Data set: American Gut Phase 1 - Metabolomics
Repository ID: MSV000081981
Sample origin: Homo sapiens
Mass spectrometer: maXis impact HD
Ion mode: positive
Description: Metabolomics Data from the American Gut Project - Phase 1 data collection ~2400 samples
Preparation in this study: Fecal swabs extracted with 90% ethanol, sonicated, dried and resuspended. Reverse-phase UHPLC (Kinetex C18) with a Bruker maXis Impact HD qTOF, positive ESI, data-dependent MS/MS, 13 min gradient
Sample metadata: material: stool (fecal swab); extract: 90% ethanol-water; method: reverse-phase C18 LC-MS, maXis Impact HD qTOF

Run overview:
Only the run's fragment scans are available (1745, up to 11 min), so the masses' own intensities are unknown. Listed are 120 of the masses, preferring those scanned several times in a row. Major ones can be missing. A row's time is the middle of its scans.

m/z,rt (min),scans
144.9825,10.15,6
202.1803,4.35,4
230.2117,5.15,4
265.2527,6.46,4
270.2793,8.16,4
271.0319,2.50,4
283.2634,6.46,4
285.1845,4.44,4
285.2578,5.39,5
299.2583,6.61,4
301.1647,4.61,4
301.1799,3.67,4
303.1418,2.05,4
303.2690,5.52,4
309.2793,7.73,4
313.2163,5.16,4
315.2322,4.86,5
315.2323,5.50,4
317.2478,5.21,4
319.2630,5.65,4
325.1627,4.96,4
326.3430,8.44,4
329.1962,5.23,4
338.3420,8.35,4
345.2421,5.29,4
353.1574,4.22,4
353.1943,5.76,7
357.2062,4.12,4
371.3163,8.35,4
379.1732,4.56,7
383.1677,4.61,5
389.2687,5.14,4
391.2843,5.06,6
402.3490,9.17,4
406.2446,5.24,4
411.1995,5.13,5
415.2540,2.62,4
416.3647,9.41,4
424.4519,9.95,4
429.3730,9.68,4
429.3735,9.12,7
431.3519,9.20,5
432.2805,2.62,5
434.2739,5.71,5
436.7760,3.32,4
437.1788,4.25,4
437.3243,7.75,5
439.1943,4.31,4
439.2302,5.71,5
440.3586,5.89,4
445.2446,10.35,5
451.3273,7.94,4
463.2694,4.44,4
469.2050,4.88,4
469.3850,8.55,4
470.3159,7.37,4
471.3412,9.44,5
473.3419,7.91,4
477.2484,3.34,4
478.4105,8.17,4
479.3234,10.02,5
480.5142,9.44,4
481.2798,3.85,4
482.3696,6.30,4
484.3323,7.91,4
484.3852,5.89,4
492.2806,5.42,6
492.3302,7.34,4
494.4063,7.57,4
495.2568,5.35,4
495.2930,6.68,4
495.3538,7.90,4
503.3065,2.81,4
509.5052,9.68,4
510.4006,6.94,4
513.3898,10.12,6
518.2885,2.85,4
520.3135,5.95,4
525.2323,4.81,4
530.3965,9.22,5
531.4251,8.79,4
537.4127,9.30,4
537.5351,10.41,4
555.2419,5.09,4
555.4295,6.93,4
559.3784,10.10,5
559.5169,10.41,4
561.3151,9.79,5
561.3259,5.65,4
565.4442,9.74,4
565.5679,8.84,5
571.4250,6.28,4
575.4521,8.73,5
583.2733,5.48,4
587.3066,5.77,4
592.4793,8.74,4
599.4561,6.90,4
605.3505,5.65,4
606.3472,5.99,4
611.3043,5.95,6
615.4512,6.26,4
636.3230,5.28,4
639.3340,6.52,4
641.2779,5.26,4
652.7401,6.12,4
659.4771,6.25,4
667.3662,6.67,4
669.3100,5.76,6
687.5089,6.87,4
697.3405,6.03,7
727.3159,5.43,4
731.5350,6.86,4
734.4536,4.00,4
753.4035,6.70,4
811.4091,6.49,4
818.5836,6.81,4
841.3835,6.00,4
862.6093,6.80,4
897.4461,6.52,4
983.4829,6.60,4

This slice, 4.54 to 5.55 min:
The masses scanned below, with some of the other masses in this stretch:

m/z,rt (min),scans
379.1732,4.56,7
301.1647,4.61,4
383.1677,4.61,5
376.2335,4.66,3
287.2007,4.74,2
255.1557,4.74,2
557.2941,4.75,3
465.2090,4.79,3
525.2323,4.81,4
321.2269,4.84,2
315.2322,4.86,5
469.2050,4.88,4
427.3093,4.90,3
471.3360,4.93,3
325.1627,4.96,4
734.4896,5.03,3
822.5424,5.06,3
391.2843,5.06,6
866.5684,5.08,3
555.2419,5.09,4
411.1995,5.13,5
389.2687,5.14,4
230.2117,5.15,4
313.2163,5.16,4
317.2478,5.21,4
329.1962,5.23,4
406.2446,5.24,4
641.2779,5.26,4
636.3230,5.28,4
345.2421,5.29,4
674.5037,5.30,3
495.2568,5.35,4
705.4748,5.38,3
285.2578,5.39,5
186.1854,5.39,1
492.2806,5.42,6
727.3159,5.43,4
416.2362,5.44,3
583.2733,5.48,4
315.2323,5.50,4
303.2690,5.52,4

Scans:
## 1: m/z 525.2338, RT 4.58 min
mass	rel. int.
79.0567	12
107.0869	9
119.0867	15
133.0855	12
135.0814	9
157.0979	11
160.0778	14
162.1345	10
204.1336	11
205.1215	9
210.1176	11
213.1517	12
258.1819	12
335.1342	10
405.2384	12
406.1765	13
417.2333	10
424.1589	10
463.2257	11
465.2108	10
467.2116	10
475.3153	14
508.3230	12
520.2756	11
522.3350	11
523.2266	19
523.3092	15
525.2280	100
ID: Best ion formula, uncertain: C24H38NaO11+. This scan alone may not settle the call.

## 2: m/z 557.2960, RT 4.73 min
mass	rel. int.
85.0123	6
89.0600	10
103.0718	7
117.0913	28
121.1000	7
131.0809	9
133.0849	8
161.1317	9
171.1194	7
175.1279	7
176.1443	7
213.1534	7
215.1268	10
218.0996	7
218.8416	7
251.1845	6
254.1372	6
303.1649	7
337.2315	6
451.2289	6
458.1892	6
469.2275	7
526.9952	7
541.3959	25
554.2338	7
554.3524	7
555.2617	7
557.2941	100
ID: Low-mass fragments fit 161.1317 C12H17+, 131.0809 C5H11N2O2+, 117.0913 C6H13O2+, 89.0600 C4H9O2+. Possible markers: 89.0600 (polyethylene glycol unit).

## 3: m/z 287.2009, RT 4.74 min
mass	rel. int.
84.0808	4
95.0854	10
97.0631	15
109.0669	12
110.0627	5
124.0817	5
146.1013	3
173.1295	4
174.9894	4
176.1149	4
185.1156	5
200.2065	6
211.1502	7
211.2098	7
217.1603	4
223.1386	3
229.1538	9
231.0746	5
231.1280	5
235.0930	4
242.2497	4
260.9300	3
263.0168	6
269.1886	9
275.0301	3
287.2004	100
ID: Low-mass fragments fit 95.0854 C7H11+, 84.0808 C5H10N+. Possible markers: 84.0808 (lysine or pipecolate immonium).

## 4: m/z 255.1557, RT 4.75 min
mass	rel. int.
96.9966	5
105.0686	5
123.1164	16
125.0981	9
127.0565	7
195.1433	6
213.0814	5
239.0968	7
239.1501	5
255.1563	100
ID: Composition C12H24NaO4+; not identified further. This scan alone may not settle the call.

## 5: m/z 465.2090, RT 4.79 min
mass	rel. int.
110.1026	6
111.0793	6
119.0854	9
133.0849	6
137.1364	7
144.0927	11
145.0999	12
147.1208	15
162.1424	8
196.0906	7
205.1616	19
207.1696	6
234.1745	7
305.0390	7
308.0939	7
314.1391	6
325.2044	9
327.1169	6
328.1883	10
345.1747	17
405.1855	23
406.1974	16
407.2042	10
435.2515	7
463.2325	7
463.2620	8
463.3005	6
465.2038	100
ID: Neutral losses: C2H4O2 to 405.1855. Low-mass fragments fit 119.0854 C9H11+.

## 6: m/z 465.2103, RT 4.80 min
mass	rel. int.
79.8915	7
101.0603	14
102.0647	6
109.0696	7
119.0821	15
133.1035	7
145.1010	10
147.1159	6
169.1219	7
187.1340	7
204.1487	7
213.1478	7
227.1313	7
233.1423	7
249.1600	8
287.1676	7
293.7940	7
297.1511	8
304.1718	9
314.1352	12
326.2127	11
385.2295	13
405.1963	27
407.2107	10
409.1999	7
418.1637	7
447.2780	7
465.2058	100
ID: Best ion formula, uncertain: C22H34NaO9+. This scan alone may not settle the call.

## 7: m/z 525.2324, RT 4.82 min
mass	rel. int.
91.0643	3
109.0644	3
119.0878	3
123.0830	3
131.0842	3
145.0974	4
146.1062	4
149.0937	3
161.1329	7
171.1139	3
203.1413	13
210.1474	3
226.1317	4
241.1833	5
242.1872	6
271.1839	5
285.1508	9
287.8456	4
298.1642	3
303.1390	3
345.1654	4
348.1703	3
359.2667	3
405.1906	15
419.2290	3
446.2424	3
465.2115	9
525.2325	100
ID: Best ion formula, uncertain: C24H38NaO11+. This scan alone may not settle the call. Confidence 0.82.
Peak assignments:
- 109.0644 = C7H9O+
- 149.0937 = C8H14NaO+
- 161.1329 = C12H17+
- 203.1413 = C12H20NaO+
- 226.1317 = C14H19NaO+•
- 303.1390 = C12H24NaO7+
- 345.1654 = C18H26NaO5+ (loss of C6H12O6)
- 405.1906 = C22H29O7+
- 419.2290 = C20H35O9+ (loss of C4H3NaO2)
- 525.2325 = precursor

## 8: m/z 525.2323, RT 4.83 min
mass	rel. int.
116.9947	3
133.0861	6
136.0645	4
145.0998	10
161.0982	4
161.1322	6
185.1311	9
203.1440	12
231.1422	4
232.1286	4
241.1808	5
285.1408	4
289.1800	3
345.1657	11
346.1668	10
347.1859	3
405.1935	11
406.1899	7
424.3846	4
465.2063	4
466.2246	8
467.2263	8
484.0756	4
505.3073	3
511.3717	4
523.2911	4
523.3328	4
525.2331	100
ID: Best ion formula, uncertain: C24H38NaO11+. This scan alone may not settle the call.

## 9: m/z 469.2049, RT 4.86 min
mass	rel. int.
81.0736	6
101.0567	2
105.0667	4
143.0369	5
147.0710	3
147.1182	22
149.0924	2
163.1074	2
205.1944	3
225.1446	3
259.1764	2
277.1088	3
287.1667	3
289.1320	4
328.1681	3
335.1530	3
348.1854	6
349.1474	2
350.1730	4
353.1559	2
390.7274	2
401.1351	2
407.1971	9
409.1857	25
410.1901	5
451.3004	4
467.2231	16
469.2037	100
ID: Best ion formula, uncertain: C21H34NaO10+. This scan alone may not settle the call.

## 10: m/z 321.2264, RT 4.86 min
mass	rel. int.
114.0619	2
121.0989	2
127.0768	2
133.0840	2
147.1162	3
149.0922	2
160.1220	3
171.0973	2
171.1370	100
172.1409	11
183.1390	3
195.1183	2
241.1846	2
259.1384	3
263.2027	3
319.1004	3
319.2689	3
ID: [M+H]+ of C16H32O6, probably 2-[2-[2-(2-hydroxyethoxy)ethoxy]ethoxy]ethyl octanoate, CCCCCCCC(=O)OCCOCCOCCOCCO. This scan alone may not settle the call. Confidence 0.74.
Peak assignments:
- 171.1370 = C10H19O2+ (loss of C6H14O4)
Ranked candidates for C16H32O6 [M+H]+:
- 2-[2-[2-(2-hydroxyethoxy)ethoxy]ethoxy]ethyl octanoate, CCCCCCCC(=O)OCCOCCOCCOCCO: 74%
- something else: 26%

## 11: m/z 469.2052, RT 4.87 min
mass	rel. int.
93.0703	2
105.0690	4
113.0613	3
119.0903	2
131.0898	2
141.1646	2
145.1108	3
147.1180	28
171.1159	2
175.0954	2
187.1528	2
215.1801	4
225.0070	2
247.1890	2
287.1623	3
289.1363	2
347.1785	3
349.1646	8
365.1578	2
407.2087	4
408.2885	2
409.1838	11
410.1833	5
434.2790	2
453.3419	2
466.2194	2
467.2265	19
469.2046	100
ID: Best ion formula, uncertain: C21H34NaO10+. This scan alone may not settle the call.

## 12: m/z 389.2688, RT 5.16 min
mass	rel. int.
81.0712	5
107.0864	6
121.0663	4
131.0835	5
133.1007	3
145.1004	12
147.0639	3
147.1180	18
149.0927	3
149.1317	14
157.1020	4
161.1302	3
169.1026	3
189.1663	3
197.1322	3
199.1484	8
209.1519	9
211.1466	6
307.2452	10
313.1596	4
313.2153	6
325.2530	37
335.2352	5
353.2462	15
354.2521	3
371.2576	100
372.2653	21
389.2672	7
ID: Composition C24H37O4+; not identified further. Confidence 1.00.
Peak assignments:
- 145.1004 = C11H13+
- 149.1317 = C11H17+
- 199.1484 = C15H19+ (loss of C9H18O4)
- 209.1519 = C13H21O2+ (loss of C11H16O2)
- 211.1466 = C16H19+ (loss of C8H18O4)
- 313.2153 = C21H29O2+ (loss of C3H8O2)
- 325.2530 = C23H33O+ (loss of CH2O2 + H2O)
- 335.2352 = C24H31O+ (loss of 3 H2O)
- 353.2462 = C24H33O2+ (loss of 2 H2O)
- 371.2576 = C24H35O3+ (loss of H2O)
- 372.2653 = C24H36O3+•
- 389.2672 = precursor

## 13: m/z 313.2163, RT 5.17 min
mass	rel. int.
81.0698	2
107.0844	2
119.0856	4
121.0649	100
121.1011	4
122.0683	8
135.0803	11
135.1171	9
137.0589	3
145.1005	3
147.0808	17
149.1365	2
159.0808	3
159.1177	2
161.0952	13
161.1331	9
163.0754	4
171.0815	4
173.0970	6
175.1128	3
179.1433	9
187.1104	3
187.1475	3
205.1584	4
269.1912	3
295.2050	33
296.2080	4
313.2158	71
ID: Composition C21H29O2+; not identified further. Confidence 1.00.
Peak assignments:
- 121.0649 = C8H9O+ (loss of C13H20O)
- 121.1011 = C9H13+ (loss of C12H16O2)
- 135.0803 = C9H11O+ (loss of C12H18O)
- 135.1171 = C10H15+ (loss of C11H14O2)
- 147.0808 = C10H11O+ (loss of C11H18O)
- 161.0952 = C11H13O+ (loss of C10H16O)
- 161.1331 = C12H17+ (loss of C9H12O2)
- 179.1433 = C12H19O+ (loss of C9H10O)
- 295.2050 = C21H27O+ (loss of H2O)
- 313.2158 = precursor

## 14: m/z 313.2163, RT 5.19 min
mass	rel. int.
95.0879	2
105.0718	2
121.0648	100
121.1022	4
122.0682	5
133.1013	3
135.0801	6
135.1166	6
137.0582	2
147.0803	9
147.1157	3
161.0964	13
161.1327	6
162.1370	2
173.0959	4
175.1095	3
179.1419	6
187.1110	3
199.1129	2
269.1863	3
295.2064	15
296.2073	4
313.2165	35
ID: Likely formula C21H28O2 ([M+H]+, ion C21H29O2+). Confidence 0.91.
Peak assignments:
- 121.0648 = C8H9O+ (loss of C13H20O)
- 135.0801 = C9H11O+ (loss of C12H18O)
- 135.1166 = C10H15+ (loss of C11H14O2)
- 147.0803 = C10H11O+ (loss of C11H18O)
- 161.0964 = C11H13O+ (loss of C10H16O)
- 161.1327 = C12H17+ (loss of C9H12O2)
- 179.1419 = C12H19O+ (loss of C9H10O)
- 295.2064 = C21H27O+ (loss of H2O)
- 313.2165 = precursor
Ranked candidates for C21H28O2 [M+H]+:
- Delta(1)-progesterone, CC(=O)C1CCC2C3CCC4=CC(=O)C=CC4(C)C3CCC12C: 48%
- CCCC12CCC3C(CCC4=CC(=O)C=CC43C)C1CCC2=O: 5%
- 18-hydroxypregna-1,4,20-trien-3-one, C=CC1CCC2C3CCC4=CC(=O)C=CC4(C)C3CCC12CO: 5%
- something else: 42%

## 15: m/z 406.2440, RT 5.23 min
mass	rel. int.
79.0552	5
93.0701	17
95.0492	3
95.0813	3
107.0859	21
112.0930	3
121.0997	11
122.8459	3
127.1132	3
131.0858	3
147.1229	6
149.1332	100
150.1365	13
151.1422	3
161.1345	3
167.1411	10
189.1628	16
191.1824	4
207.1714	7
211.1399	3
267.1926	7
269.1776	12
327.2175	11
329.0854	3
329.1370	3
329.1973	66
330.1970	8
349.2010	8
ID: Likely formula C19H32O8 ([M+NH4]+, ion C19H36NO8+). Confidence 0.95.
Peak assignments:
- 93.0701 = C7H9+
- 107.0859 = C8H11+
- 149.1332 = C11H17+
- 189.1628 = C14H21+
- 269.1776 = C18H23NO+•
- 327.2175 = C18H31O5+ (loss of CH5NO3)
- 329.1973 = C17H29O6+ (loss of C2H7NO2)

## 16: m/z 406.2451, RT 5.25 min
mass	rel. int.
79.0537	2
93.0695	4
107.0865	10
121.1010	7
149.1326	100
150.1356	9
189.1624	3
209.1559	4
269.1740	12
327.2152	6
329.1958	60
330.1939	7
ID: Likely formula C19H32O8 ([M+NH4]+, ion C19H36NO8+). Confidence 0.98.
Peak assignments:
- 121.1010 = C9H13+
- 149.1326 = C11H17+
- 269.1740 = C15H25O4+ (loss of C4H11NO4)
- 327.2152 = C18H31O5+ (loss of CH5NO3)
- 329.1958 = C17H29O6+ (loss of C2H7NO2)

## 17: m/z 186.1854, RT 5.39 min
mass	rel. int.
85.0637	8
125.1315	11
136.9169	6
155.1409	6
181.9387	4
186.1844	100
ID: Composition C11H24NO+; not identified further. Confidence 0.98.
Peak assignments:
- 85.0637 = C5H9O+ (loss of C6H15N)
- 125.1315 = C9H17+ (loss of C2H7NO)
- 186.1844 = precursor

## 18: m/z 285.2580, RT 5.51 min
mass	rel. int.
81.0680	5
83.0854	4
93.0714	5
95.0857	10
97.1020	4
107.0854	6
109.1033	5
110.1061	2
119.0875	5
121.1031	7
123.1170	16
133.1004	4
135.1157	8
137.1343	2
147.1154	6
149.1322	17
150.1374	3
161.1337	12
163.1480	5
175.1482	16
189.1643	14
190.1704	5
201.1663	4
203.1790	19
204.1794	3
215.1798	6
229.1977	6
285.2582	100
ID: Composition C21H33+; not identified further. Confidence 1.00.
Peak assignments:
- 83.0854 = C6H11+
- 95.0857 = C7H11+ (loss of C14H22)
- 107.0854 = C8H11+ (loss of C13H22)
- 123.1170 = C9H15+ (loss of C12H18)
- 135.1157 = C10H15+ (loss of C11H18)
- 149.1322 = C11H17+ (loss of C10H16)
- 163.1480 = C12H19+ (loss of C9H14)
- 175.1482 = C13H19+ (loss of C8H14)
- 189.1643 = C14H21+ (loss of C7H12)
- 203.1790 = C15H23+ (loss of C6H10)
- 215.1798 = C16H23+ (loss of C5H10)
- 285.2582 = precursor

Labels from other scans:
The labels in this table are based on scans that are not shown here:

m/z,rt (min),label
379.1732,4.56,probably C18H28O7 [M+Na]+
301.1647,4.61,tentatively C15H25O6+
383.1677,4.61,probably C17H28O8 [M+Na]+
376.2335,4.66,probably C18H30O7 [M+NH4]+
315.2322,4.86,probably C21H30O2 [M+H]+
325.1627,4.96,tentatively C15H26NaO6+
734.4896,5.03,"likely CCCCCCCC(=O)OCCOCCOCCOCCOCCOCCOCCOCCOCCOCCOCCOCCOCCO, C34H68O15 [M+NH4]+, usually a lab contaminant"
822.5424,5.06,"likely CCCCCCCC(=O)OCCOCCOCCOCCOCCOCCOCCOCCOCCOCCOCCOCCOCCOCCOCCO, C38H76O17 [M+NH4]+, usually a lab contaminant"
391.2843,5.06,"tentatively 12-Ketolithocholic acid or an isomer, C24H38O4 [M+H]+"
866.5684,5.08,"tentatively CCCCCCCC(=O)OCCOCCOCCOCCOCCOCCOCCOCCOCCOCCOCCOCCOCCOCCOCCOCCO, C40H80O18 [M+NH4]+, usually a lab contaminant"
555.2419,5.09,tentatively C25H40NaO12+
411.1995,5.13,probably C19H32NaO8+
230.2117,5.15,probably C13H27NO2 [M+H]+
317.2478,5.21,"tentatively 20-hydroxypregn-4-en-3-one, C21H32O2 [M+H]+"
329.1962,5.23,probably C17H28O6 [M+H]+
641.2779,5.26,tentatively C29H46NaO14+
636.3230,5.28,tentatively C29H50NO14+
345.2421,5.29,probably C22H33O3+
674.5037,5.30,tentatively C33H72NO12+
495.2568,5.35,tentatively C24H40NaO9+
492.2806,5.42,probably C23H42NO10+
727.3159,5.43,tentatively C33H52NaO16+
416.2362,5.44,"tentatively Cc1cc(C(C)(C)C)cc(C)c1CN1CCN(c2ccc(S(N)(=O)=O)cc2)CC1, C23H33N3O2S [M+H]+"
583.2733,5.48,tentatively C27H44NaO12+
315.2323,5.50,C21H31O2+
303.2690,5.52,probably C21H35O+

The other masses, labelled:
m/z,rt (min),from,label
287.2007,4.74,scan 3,unassigned
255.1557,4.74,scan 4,probably C12H24NaO4+
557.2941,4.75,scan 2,unassigned
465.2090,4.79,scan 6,tentatively C22H34NaO9+
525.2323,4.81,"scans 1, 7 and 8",tentatively C24H38NaO11+
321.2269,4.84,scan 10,"likely 2-[2-[2-(2-hydroxyethoxy)ethoxy]ethoxy]ethyl octanoate, C16H32O6 [M+H]+, usually a lab contaminant"
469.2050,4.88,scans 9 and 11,tentatively C21H34NaO10+
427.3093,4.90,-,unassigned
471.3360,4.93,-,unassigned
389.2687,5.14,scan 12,C24H37O4+
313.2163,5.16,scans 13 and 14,probably C21H28O2 [M+H]+
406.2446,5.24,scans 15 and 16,probably C19H32O8 [M+NH4]+
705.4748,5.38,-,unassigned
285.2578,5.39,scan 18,C21H33+
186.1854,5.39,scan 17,C11H24NO+